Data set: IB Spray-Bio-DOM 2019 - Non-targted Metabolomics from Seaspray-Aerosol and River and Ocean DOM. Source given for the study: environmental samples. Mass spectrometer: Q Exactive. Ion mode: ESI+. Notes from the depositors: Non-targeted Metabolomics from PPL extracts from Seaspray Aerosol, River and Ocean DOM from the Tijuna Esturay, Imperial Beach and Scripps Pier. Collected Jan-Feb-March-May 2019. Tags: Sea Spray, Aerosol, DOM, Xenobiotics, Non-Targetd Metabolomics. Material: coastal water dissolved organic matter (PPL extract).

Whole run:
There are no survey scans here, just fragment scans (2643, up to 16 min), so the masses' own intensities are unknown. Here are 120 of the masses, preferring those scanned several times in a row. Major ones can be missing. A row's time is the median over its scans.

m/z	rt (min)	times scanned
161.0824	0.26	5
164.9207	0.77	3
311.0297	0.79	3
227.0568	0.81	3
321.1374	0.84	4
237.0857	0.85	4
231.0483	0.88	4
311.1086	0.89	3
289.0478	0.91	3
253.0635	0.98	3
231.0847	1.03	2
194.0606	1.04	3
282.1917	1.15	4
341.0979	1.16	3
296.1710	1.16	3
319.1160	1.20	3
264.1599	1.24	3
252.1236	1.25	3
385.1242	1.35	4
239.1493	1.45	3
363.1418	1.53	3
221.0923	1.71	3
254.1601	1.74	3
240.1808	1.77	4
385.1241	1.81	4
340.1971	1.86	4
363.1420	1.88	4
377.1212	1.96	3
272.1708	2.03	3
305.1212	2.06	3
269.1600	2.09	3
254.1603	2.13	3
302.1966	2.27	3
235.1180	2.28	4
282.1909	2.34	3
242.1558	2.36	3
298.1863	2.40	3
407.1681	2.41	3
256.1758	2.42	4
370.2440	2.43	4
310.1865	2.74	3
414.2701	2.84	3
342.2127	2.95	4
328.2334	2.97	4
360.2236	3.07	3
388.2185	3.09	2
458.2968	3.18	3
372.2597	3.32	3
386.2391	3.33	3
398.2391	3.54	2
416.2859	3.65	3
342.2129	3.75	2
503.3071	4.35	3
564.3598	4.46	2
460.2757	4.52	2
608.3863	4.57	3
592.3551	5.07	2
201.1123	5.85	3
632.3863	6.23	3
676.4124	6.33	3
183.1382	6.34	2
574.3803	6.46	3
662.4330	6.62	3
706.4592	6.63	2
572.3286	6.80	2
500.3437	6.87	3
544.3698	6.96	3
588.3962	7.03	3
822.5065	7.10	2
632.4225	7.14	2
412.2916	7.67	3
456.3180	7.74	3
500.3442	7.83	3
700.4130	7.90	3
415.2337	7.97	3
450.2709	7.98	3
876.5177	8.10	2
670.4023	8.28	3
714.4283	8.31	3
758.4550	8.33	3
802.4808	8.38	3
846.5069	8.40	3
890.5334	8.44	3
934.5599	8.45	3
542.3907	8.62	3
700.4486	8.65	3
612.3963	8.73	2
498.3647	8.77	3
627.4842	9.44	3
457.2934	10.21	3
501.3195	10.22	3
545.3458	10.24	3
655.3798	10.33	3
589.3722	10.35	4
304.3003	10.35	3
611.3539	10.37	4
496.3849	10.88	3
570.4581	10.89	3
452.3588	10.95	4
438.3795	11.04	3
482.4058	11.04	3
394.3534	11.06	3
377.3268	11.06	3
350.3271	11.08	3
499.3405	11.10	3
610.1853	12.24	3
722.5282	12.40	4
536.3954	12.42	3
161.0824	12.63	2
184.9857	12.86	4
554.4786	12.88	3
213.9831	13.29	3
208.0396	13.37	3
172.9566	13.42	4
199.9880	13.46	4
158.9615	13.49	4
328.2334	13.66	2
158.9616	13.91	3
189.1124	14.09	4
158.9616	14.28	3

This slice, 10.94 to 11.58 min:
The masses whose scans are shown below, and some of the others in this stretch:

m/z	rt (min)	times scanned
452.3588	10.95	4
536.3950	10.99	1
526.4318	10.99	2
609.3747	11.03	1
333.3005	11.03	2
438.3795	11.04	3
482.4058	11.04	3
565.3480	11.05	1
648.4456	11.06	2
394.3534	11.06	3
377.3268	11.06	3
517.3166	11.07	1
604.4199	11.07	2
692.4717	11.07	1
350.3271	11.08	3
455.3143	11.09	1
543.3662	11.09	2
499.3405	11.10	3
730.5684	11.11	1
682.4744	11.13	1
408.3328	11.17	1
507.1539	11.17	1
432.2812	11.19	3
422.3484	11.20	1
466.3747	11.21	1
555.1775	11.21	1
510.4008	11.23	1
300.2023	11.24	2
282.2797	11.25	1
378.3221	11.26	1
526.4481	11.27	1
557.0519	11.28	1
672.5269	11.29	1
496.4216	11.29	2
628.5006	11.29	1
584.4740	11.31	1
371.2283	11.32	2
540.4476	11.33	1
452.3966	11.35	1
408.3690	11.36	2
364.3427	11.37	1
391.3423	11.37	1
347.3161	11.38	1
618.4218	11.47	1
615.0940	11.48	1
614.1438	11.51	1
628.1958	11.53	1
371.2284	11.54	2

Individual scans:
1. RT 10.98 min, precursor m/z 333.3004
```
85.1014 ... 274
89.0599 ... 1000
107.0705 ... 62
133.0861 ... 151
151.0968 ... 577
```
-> [M+H]+ of C19H40O4; a weak lead is 2-[2-(2-tridecoxyethoxy)ethoxy]ethanol, CCCCCCCCCCCCCOCCOCCOCCO or something close to it. Class: Organooxygen compounds.
Peaks:
m/z 151.0968 C6H15O4+ (C13H26 lost)
m/z 107.0705 C4H11O3+
m/z 85.1014 C6H13+

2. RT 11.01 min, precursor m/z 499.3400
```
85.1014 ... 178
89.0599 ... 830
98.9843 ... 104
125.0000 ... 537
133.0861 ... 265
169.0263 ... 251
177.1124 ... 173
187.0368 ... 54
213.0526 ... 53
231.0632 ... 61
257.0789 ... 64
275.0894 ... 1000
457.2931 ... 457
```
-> C24H52O8P+; most likely C24H51O8P as [M+H]+. No structure assigned. Class: Organic phosphoric acids and derivatives.
Structure candidates for C24H51O8P [M+H]+, most likely first:
CCCCCCCCCCCCCCCCOCCOCCOCCOCCOP(=O)(O)O 0.23
none of these 0.77
Peaks:
m/z 457.2931 C21H46O8P+ (C3H6 lost)
m/z 275.0894 C8H20O8P+
m/z 257.0789 C8H18O7P+
m/z 231.0632 C6H16O7P+
m/z 213.0526 C6H14O6P+
m/z 187.0368 C4H12O6P+
m/z 169.0263 C4H10O5P+
m/z 125.0000 C2H6O4P+
m/z 98.9843 H4O4P+
m/z 89.0599 C4H9O2+
m/z 85.1014 C6H13+

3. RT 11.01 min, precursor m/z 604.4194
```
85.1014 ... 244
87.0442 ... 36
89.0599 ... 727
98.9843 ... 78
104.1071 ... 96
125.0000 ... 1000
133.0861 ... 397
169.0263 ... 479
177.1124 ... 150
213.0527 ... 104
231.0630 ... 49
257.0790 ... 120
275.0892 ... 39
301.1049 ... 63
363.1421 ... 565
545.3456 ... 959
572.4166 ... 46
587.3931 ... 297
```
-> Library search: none. Formula candidates: C33H59NNaO7+ 0.37. Precursor loses NH3 to 587.3931, C3H9N to 545.3456. Fragments with one fitting formula: 104.1071 C5H14NO+, 89.0599 C4H9O2+, 85.1014 C6H13+.

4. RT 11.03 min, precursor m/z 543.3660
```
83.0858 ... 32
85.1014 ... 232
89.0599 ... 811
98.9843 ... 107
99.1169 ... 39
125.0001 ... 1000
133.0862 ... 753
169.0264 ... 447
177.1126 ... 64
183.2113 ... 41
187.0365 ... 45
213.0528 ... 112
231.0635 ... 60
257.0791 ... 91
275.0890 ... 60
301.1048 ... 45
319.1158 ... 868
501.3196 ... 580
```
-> C26H56O9P+; most likely C26H55O9P as [M+H]+. No structure assigned. Class: Organic phosphoric acids and derivatives.
Peaks:
m/z 501.3196 C23H50O9P+ (C3H6 lost)
m/z 319.1158 C10H24O9P+
m/z 301.1048 C10H22O8P+
m/z 275.0890 C8H20O8P+
m/z 257.0791 C8H18O7P+
m/z 231.0635 C6H16O7P+
m/z 213.0528 C6H14O6P+
m/z 187.0365 C4H12O6P+
m/z 183.2113 C13H27+
m/z 169.0264 C4H10O5P+
m/z 125.0001 C2H6O4P+
m/z 98.9843 H4O4P+
m/z 89.0599 C4H9O2+
m/z 85.1014 C6H13+

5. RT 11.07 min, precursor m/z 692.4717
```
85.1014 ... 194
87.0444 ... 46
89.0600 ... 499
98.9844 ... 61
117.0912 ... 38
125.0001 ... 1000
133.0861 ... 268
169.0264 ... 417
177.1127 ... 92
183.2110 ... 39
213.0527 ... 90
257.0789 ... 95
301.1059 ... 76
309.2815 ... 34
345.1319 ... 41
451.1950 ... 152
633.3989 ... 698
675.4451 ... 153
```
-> Tentative composition C37H67NNaO9+. The call may need more than this one scan.
Peaks:
m/z 675.4451 C37H64NaO9+ (NH3 lost)
m/z 633.3989 C34H58NaO9+ (C3H9N lost)
m/z 451.1950 C21H32NaO9+
m/z 87.0444 C4H7O2+
m/z 85.1014 C6H13+

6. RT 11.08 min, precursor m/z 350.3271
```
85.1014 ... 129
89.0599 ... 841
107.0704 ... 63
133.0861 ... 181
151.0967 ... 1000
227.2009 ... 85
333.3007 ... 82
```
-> Appears at about the same time as scan 1, and together they fit one molecule, C19H40O4, as [M+H]+ there and [M+NH4]+ here. [M+NH4]+ of C19H40O4; a weak lead is 2-[2-(2-tridecoxyethoxy)ethoxy]ethanol, CCCCCCCCCCCCCOCCOCCOCCO or something close to it. Class: Organooxygen compounds.
Peaks:
m/z 333.3007 C19H41O4+ (NH3 lost)
m/z 151.0967 C6H15O4+ (C13H29N lost)
m/z 107.0704 C4H11O3+
m/z 85.1014 C6H13+

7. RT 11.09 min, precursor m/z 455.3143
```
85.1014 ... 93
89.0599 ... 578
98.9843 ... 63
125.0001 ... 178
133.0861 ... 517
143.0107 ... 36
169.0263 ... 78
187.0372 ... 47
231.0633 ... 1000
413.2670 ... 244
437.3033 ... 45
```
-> C22H48O7P+; most likely C22H47O7P as [M+H]+. No structure assigned. Class: Organic phosphoric acids and derivatives.
Structure candidates for C22H47O7P [M+H]+, most likely first:
2-[2-(2-hexadecoxyethoxy)ethoxy]ethyl dihydrogen phosphate, CCCCCCCCCCCCCCCCOCCOCCOCCOP(=O)(O)O 0.12
CCCCC(CC)COP(=O)(OCCOCCOCCO)OCC(CC)CCCC (in silico) 0.05
CCCCCCCCOP(=O)(OCCCCCCCC)OCCOCCOCCO (in silico) 0.03
none of these 0.80
Peaks:
m/z 437.3033 C22H46O6P+ (H2O lost)
m/z 413.2670 C19H42O7P+ (C3H6 lost)
m/z 231.0633 C6H16O7P+
m/z 187.0372 C4H12O6P+
m/z 169.0263 C4H10O5P+
m/z 125.0001 C2H6O4P+
m/z 98.9843 H4O4P+
m/z 89.0599 C4H9O2+
m/z 85.1014 C6H13+

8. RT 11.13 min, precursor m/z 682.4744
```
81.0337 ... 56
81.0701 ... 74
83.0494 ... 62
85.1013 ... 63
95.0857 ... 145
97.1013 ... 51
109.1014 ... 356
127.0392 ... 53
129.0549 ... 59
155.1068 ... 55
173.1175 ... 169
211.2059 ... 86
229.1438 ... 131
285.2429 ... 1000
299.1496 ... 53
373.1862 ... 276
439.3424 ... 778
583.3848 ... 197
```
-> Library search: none. Formula: undetermined. Fragments with one fitting formula: 173.1175 C9H17O3+, 155.1068 C9H15O2+, 129.0549 C6H9O3+, 127.0392 C6H7O3+, 109.1014 C8H13+, 97.1013 C7H13+, 95.0857 C7H11+, 85.1013 C6H13+, 83.0494 C5H7O+, 81.0701 C6H9+, 81.0337 C5H5O+.

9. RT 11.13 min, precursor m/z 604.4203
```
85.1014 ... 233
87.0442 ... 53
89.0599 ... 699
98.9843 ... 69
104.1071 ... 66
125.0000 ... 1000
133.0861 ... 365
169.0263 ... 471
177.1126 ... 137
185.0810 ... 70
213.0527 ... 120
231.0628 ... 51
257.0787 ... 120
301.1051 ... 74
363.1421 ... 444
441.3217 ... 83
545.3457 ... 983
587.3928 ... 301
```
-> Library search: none. Formula candidates: C33H59NNaO7+ 0.13. Precursor loses NH3 to 587.3928, C3H9N to 545.3457. Fragments with one fitting formula: 104.1071 C5H14NO+, 89.0599 C4H9O2+, 87.0442 C4H7O2+, 85.1014 C6H13+.

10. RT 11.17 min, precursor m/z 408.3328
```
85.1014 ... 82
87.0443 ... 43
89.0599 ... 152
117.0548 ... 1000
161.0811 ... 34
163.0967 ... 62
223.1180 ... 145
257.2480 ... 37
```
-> [M+NH4]+ of C21H42O6; probably methyl 2-[2-[2-(2-dodecoxyethoxy)ethoxy]ethoxy]acetate, CCCCCCCCCCCCOCCOCCOCCOCC(=O)OC or a near isomer. Class: Carboxylic acids and derivatives.
Peaks:
m/z 223.1180 C9H19O6+ (C12H27N lost)
m/z 163.0967 C7H15O4+
m/z 117.0548 C5H9O3+
m/z 87.0443 C4H7O2+
m/z 85.1014 C6H13+

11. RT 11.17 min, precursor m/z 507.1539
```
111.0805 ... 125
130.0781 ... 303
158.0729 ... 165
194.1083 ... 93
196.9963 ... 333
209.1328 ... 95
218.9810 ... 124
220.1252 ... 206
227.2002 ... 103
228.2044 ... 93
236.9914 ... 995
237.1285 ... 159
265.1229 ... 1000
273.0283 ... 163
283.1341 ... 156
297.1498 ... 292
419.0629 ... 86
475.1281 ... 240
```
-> Probably not a sample metabolite as such: calcium adduct ion, CaC15H35N2O12S+.

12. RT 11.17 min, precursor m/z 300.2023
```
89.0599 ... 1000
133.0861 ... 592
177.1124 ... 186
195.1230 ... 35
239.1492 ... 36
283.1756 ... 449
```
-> Hexaethylene glycol, OCCOCCOCCOCCOCCOCCO or a close isomer (C12H26O7, [M+NH4]+). Class: Organooxygen compounds.
Structure candidates for C12H26O7 [M+NH4]+, most likely first:
Hexaethylene glycol, OCCOCCOCCOCCOCCOCCO 0.47
none of these 0.53
Peaks:
m/z 283.1756 C12H27O7+ (NH3 lost)
m/z 89.0599 C4H9O2+

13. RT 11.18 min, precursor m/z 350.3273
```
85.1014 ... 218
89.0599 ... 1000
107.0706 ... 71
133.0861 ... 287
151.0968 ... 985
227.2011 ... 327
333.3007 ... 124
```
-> This mass peaks at the same time as that of scan 1, and together they fit one molecule, C19H40O4, as [M+H]+ there and [M+NH4]+ here. [M+NH4]+ of C19H40O4; a weak lead is 2-[2-(2-tridecoxyethoxy)ethoxy]ethanol, CCCCCCCCCCCCCOCCOCCOCCO or something close to it. Class: Organooxygen compounds.
Peaks:
m/z 333.3007 C19H41O4+ (NH3 lost)
m/z 151.0968 C6H15O4+ (C13H29N lost)
m/z 107.0706 C4H11O3+
m/z 85.1014 C6H13+

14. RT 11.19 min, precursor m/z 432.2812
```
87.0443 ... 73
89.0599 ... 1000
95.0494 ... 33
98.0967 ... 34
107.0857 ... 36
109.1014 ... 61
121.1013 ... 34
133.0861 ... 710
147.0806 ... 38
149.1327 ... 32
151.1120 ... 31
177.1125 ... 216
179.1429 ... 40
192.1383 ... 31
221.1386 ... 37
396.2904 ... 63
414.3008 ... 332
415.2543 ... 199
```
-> [M+NH4]+ of C18H38O10; probably Nonaethylene glycol, OCCOCCOCCOCCOCCOCCOCCOCCOCCO or a near isomer. Class: Organooxygen compounds.
Structure candidates for C18H38O10 [M+NH4]+, most likely first:
Nonaethylene glycol, OCCOCCOCCOCCOCCOCCOCCOCCOCCO 0.42
none of these 0.58
Peaks:
m/z 415.2543 C18H39O10+ (NH3 lost)
m/z 109.1014 C8H13+
m/z 89.0599 C4H9O2+
m/z 87.0443 C4H7O2+

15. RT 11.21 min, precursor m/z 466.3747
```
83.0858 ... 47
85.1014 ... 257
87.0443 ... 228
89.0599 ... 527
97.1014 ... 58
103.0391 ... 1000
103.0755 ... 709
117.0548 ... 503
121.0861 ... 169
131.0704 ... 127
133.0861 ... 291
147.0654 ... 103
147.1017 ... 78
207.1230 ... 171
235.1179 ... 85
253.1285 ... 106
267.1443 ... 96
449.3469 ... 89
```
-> Tentative composition C24H52NO7+.
Structure candidates for C24H48O7 [M+NH4]+, most likely first:
CCCCCCCCCCCCCCOCCOCCOCCOCCOCC(=O)O 0.31
none of these 0.69
Peaks:
m/z 449.3469 C24H49O7+ (NH3 lost)
m/z 267.1443 C11H23O7+ (C13H29N lost)
m/z 253.1285 C10H21O7+
m/z 235.1179 C10H19O6+
m/z 207.1230 C9H19O5+
m/z 147.1017 C7H15O3+
m/z 147.0654 C6H11O4+
m/z 131.0704 C6H11O3+
m/z 121.0861 C5H13O3+
m/z 117.0548 C5H9O3+
m/z 103.0755 C5H11O2+
m/z 103.0391 C4H7O3+
m/z 97.1014 C7H13+
m/z 87.0443 C4H7O2+
m/z 85.1014 C6H13+
m/z 83.0858 C6H11+

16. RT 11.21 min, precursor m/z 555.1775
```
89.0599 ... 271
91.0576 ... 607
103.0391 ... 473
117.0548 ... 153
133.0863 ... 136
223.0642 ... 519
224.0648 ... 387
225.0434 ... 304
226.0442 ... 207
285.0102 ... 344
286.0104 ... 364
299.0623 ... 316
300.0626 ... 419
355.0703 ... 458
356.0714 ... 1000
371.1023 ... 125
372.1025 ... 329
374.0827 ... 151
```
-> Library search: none. Formula: undetermined. Fragments with one fitting formula: 117.0548 C5H9O3+, 103.0391 C4H7O3+, 89.0599 C4H9O2+.

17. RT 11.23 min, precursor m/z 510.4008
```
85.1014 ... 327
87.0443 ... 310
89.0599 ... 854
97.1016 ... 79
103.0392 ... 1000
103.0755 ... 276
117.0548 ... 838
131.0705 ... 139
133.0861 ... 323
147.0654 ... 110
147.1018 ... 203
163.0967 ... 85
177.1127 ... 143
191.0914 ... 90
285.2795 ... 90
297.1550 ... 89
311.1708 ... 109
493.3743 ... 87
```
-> C26H56NO8+; most likely C26H52O8 as [M+NH4]+. No structure assigned. Class: Carboxylic acids and derivatives.
Structure candidates for C26H52O8 [M+NH4]+, most likely first:
CCCCCCCCCCCCCOCCOCCOCCOCCOCCOCC(=O)OC 0.52
none of these 0.48
Peaks:
m/z 493.3743 C26H53O8+ (NH3 lost)
m/z 311.1708 C13H27O8+ (C13H29N lost)
m/z 297.1550 C12H25O8+
m/z 285.2795 C18H37O2+
m/z 191.0914 C8H15O5+
m/z 163.0967 C7H15O4+
m/z 147.1018 C7H15O3+
m/z 147.0654 C6H11O4+
m/z 131.0705 C6H11O3+
m/z 117.0548 C5H9O3+
m/z 103.0755 C5H11O2+
m/z 103.0392 C4H7O3+
m/z 97.1016 C7H13+
m/z 89.0599 C4H9O2+
m/z 87.0443 C4H7O2+
m/z 85.1014 C6H13+

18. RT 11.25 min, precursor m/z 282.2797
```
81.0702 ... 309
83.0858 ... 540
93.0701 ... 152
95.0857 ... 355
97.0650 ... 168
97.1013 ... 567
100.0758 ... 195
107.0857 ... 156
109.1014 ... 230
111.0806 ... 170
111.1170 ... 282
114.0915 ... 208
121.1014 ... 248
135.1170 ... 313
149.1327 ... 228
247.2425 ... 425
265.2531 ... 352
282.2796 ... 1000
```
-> Tentatively the lipid FA 18:1 amide (C18H35NO, [M+H]+).
Peaks:
m/z 282.2796 C18H36NO+ precursor
m/z 265.2531 C18H33O+ (NH3 lost)
m/z 247.2425 C18H31+ (H2O + NH3 lost)
m/z 149.1327 C11H17+
m/z 135.1170 C10H15+
m/z 121.1014 C9H13+
m/z 114.0915 C6H12NO+ (C12H24 lost)
m/z 111.1170 C8H15+ (C10H21NO lost)
m/z 111.0806 C7H11O+ (C11H25N lost)
m/z 109.1014 C8H13+ (C10H23NO lost)
m/z 107.0857 C8H11+
m/z 100.0758 C5H10NO+ (C13H26 lost)
m/z 97.1013 C7H13+ (C11H23NO lost)
m/z 97.0650 C6H9O+ (C12H27N lost)
m/z 95.0857 C7H11+ (C11H25NO lost)
m/z 93.0701 C7H9+
m/z 83.0858 C6H11+ (C12H25NO lost)
m/z 81.0702 C6H9+

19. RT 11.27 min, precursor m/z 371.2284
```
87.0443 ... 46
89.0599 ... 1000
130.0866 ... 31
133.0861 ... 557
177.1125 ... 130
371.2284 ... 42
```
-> Composition C16H35O9+; not identified further. Class: Organooxygen compounds.
Peaks:
m/z 371.2284 C16H35O9+ precursor
m/z 89.0599 C4H9O2+
m/z 87.0443 C4H7O2+

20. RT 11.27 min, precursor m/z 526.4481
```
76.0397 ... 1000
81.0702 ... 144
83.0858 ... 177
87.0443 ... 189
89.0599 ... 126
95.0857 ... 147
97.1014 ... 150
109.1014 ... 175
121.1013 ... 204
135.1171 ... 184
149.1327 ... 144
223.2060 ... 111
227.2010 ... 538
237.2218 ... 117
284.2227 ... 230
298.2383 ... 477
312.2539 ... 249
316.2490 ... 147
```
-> C31H60NO5+; most likely C31H59NO5 as [M+H]+. No structure assigned. Class: Carboxylic acids and derivatives.
Peaks:
m/z 316.2490 C17H34NO4+
m/z 312.2539 C18H34NO3+
m/z 298.2383 C17H32NO3+
m/z 284.2227 C16H30NO3+
m/z 237.2218 C16H29O+
m/z 227.2010 C14H27O2+
m/z 223.2060 C15H27O+
m/z 149.1327 C11H17+
m/z 135.1171 C10H15+
m/z 121.1013 C9H13+
m/z 109.1014 C8H13+
m/z 97.1014 C7H13+
m/z 95.0857 C7H11+
m/z 87.0443 C4H7O2+
m/z 83.0858 C6H11+
m/z 81.0702 C6H9+
m/z 76.0397 C2H6NO2+

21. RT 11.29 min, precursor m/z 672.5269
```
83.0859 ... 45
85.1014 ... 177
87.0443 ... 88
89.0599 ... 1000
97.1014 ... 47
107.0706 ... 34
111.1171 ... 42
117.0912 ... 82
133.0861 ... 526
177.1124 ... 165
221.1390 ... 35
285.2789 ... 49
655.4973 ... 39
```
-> C34H74NO11+; most likely C34H70O11 as [M+NH4]+. No structure assigned. Class: Organooxygen compounds.
Structure candidates for C34H70O11 [M+NH4]+, most likely first:
CCCCCCCCCCCCCCOCCOCCOCCOCCOCCOCCOCCOCCOCCOCCO 0.50
none of these 0.50
Peaks:
m/z 285.2789 C18H37O2+
m/z 117.0912 C6H13O2+
m/z 111.1171 C8H15+
m/z 97.1014 C7H13+
m/z 89.0599 C4H9O2+
m/z 87.0443 C4H7O2+
m/z 85.1014 C6H13+
m/z 83.0859 C6H11+

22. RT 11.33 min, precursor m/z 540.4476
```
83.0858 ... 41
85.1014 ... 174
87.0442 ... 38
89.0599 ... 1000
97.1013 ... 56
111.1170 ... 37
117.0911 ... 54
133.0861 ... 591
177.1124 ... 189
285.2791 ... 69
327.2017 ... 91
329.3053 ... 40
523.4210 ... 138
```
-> C28H62NO8+; most likely C28H58O8 as [M+NH4]+. No structure assigned. Class: Organooxygen compounds.
Structure candidates for C28H58O8 [M+NH4]+, most likely first:
CCCCCCCCCCCCCCOCCOCCOCCOCCOCCOCCOCCO 0.50
none of these 0.50
Peaks:
m/z 523.4210 C28H59O8+ (NH3 lost)
m/z 327.2017 C14H31O8+
m/z 285.2791 C18H37O2+
m/z 117.0911 C6H13O2+
m/z 97.1013 C7H13+
m/z 85.1014 C6H13+
m/z 83.0858 C6H11+

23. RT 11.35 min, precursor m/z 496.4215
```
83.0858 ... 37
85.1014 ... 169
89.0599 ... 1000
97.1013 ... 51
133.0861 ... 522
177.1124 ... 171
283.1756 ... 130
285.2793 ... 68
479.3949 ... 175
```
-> [M+NH4]+ of C26H54O7; a weak lead is 3,6,9,12,15,18-Hexaoxadotriacontan-1-ol, CCCCCCCCCCCCCCOCCOCCOCCOCCOCCOCCO or something close to it. Class: Organooxygen compounds.
Structure candidates for C26H54O7 [M+NH4]+, most likely first:
3,6,9,12,15,18-Hexaoxadotriacontan-1-ol, CCCCCCCCCCCCCCOCCOCCOCCOCCOCCOCCO 0.46
none of these 0.54
Peaks:
m/z 479.3949 C26H55O7+ (NH3 lost)
m/z 283.1756 C12H27O7+
m/z 97.1013 C7H13+
m/z 85.1014 C6H13+

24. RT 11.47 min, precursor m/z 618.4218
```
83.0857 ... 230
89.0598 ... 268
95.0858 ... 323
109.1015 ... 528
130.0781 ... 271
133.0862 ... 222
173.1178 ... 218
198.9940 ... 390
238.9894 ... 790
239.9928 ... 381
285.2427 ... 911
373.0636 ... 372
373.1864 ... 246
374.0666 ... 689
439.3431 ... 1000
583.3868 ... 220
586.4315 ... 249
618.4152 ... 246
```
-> Tentative composition C32H60NO10+.
Peaks:
m/z 618.4152 C32H60NO10+ precursor
m/z 583.3868 C32H55O9+ (H2O + NH3 lost)
m/z 439.3431 C26H47O5+ (C6H13NO5 lost)
m/z 373.1864 C18H29O8+
m/z 285.2427 C17H33O3+
m/z 173.1178 C9H17O3+
m/z 130.0781 C10H10+•
m/z 109.1015 C8H13+
m/z 95.0858 C7H11+
m/z 89.0598 C4H9O2+
m/z 83.0857 C6H11+

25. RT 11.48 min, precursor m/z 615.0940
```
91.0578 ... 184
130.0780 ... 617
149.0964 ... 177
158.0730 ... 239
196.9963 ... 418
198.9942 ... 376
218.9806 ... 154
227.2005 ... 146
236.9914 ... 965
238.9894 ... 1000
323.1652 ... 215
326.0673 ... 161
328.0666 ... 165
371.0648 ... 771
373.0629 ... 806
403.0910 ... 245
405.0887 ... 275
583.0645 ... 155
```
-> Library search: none. Formula: undetermined. Fragments with one fitting formula: 149.0964 C10H13O+.

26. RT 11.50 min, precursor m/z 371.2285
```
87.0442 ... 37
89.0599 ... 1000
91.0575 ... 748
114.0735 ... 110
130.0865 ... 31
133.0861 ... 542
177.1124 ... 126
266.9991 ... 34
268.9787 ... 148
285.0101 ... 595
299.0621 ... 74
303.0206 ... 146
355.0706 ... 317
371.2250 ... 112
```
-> [M+H]+ of C16H34O9, probably Octaethylene glycol, OCCOCCOCCOCCOCCOCCOCCOCCO. Some main peaks are unassigned, so the spectrum may be mixed.

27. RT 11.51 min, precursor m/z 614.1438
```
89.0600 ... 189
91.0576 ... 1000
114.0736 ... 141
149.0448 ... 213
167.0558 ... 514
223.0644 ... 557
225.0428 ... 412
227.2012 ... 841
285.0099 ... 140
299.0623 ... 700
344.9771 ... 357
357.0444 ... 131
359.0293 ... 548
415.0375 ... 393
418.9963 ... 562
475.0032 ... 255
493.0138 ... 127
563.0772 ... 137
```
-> Likely siloxane background ion.

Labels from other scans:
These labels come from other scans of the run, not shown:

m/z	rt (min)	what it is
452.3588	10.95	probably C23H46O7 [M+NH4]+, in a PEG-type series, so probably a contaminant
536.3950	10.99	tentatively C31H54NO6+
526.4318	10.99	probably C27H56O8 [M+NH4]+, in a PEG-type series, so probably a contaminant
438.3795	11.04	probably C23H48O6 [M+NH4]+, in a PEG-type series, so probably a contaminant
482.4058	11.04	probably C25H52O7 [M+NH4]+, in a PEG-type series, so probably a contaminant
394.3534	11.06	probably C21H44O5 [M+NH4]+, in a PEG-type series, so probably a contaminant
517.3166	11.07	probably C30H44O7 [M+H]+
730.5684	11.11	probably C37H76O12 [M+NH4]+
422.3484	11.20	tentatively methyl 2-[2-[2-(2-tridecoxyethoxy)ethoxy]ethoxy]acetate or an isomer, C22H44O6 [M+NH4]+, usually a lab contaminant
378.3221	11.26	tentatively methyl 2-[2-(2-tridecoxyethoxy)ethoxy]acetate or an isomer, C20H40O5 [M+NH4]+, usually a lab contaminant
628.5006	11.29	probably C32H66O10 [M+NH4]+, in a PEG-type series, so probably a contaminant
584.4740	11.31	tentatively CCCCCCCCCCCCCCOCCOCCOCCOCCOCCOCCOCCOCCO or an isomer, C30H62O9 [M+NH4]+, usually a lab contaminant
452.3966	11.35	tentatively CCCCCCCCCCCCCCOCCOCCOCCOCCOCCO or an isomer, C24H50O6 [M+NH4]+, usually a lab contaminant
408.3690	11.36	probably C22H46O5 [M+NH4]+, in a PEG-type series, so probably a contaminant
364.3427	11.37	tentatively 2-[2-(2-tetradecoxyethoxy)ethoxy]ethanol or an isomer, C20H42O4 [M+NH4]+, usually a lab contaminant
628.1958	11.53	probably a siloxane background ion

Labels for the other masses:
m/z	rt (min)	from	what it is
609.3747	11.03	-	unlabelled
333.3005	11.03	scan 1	tentatively 2-[2-(2-tridecoxyethoxy)ethoxy]ethanol or an isomer, C19H40O4 [M+H]+, usually a lab contaminant
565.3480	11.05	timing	probably [M+Na]+ of the molecule that gives 543.3662 (C26H55O9P)
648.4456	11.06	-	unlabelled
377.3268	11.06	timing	probably [M+H]+ of the molecule that gives 394.3534 (C21H44O5), in a PEG-type series, so probably a contaminant
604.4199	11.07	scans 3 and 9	unlabelled
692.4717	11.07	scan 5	tentatively C37H67NNaO9+
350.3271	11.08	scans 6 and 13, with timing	probably [M+NH4]+ of the molecule that gives 333.3005 (tentatively 2-[2-(2-tridecoxyethoxy)ethoxy]ethanol or an isomer), usually a lab contaminant
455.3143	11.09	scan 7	probably C22H47O7P [M+H]+
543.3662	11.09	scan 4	probably C26H55O9P [M+H]+
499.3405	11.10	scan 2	probably C24H51O8P [M+H]+
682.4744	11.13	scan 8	unlabelled
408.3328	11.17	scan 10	likely methyl 2-[2-[2-(2-dodecoxyethoxy)ethoxy]ethoxy]acetate or an isomer, C21H42O6 [M+NH4]+, usually a lab contaminant
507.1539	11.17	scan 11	probably a calcium adduct ion
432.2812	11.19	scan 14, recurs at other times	likely Nonaethylene glycol or an isomer, C18H38O10 [M+NH4]+, usually a lab contaminant (perhaps background, or a peak's tail)
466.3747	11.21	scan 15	tentatively C24H52NO7+
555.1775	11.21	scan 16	unlabelled
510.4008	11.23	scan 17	probably C26H52O8 [M+NH4]+
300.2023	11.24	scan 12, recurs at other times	Hexaethylene glycol or an isomer, C12H26O7 [M+NH4]+, usually a lab contaminant (perhaps background, or a peak's tail)
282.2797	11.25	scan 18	tentatively FA 18:1 amide, C18H35NO [M+H]+, usually a lab contaminant
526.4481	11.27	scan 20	probably C31H59NO5 [M+H]+
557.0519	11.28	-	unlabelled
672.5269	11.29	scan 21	probably C34H70O11 [M+NH4]+, in a PEG-type series, so probably a contaminant
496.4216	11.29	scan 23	tentatively 3,6,9,12,15,18-Hexaoxadotriacontan-1-ol or an isomer, C26H54O7 [M+NH4]+, usually a lab contaminant
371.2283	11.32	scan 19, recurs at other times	C16H35O9+ (perhaps background, or a peak's tail)
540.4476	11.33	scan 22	probably C28H58O8 [M+NH4]+, in a PEG-type series, so probably a contaminant
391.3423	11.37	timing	probably [M+H]+ of the molecule that gives 408.3690 (C22H46O5), in a PEG-type series, so probably a contaminant
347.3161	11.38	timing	probably [M+H]+ of the molecule that gives 364.3427 (tentatively 2-[2-(2-tetradecoxyethoxy)ethoxy]ethanol or an isomer), usually a lab contaminant
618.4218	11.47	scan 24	tentatively C32H60NO10+
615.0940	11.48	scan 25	unlabelled
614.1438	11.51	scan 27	probably a siloxane background ion
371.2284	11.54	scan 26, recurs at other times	likely Octaethylene glycol, C16H34O9 [M+H]+ (the spectrum may be mixed), usually a lab contaminant (perhaps background, or a peak's tail)

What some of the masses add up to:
- At 11.03 min, 2 masses probably come from one molecule, tentatively 2-[2-(2-tridecoxyethoxy)ethoxy]ethanol or an isomer (C19H40O4), usually a lab contaminant: 333.3005 [M+H]+ and 350.3271 [M+NH4]+.
- At 11.06 min, 2 masses probably come from one molecule, C21H44O5, in a PEG-type series, so probably a contaminant: 394.3534 [M+NH4]+ and 377.3268 [M+H]+.
- At 11.09 min, 2 masses probably come from one molecule, C26H55O9P: 543.3662 [M+H]+ and 565.3480 [M+Na]+.
- At 11.36 min, 2 masses probably come from one molecule, C22H46O5, in a PEG-type series, so probably a contaminant: 408.3690 [M+NH4]+ and 391.3423 [M+H]+.
- At 11.37 min, 2 masses probably come from one molecule, tentatively 2-[2-(2-tetradecoxyethoxy)ethoxy]ethanol or an isomer (C20H42O4), usually a lab contaminant: 364.3427 [M+NH4]+ and 347.3161 [M+H]+.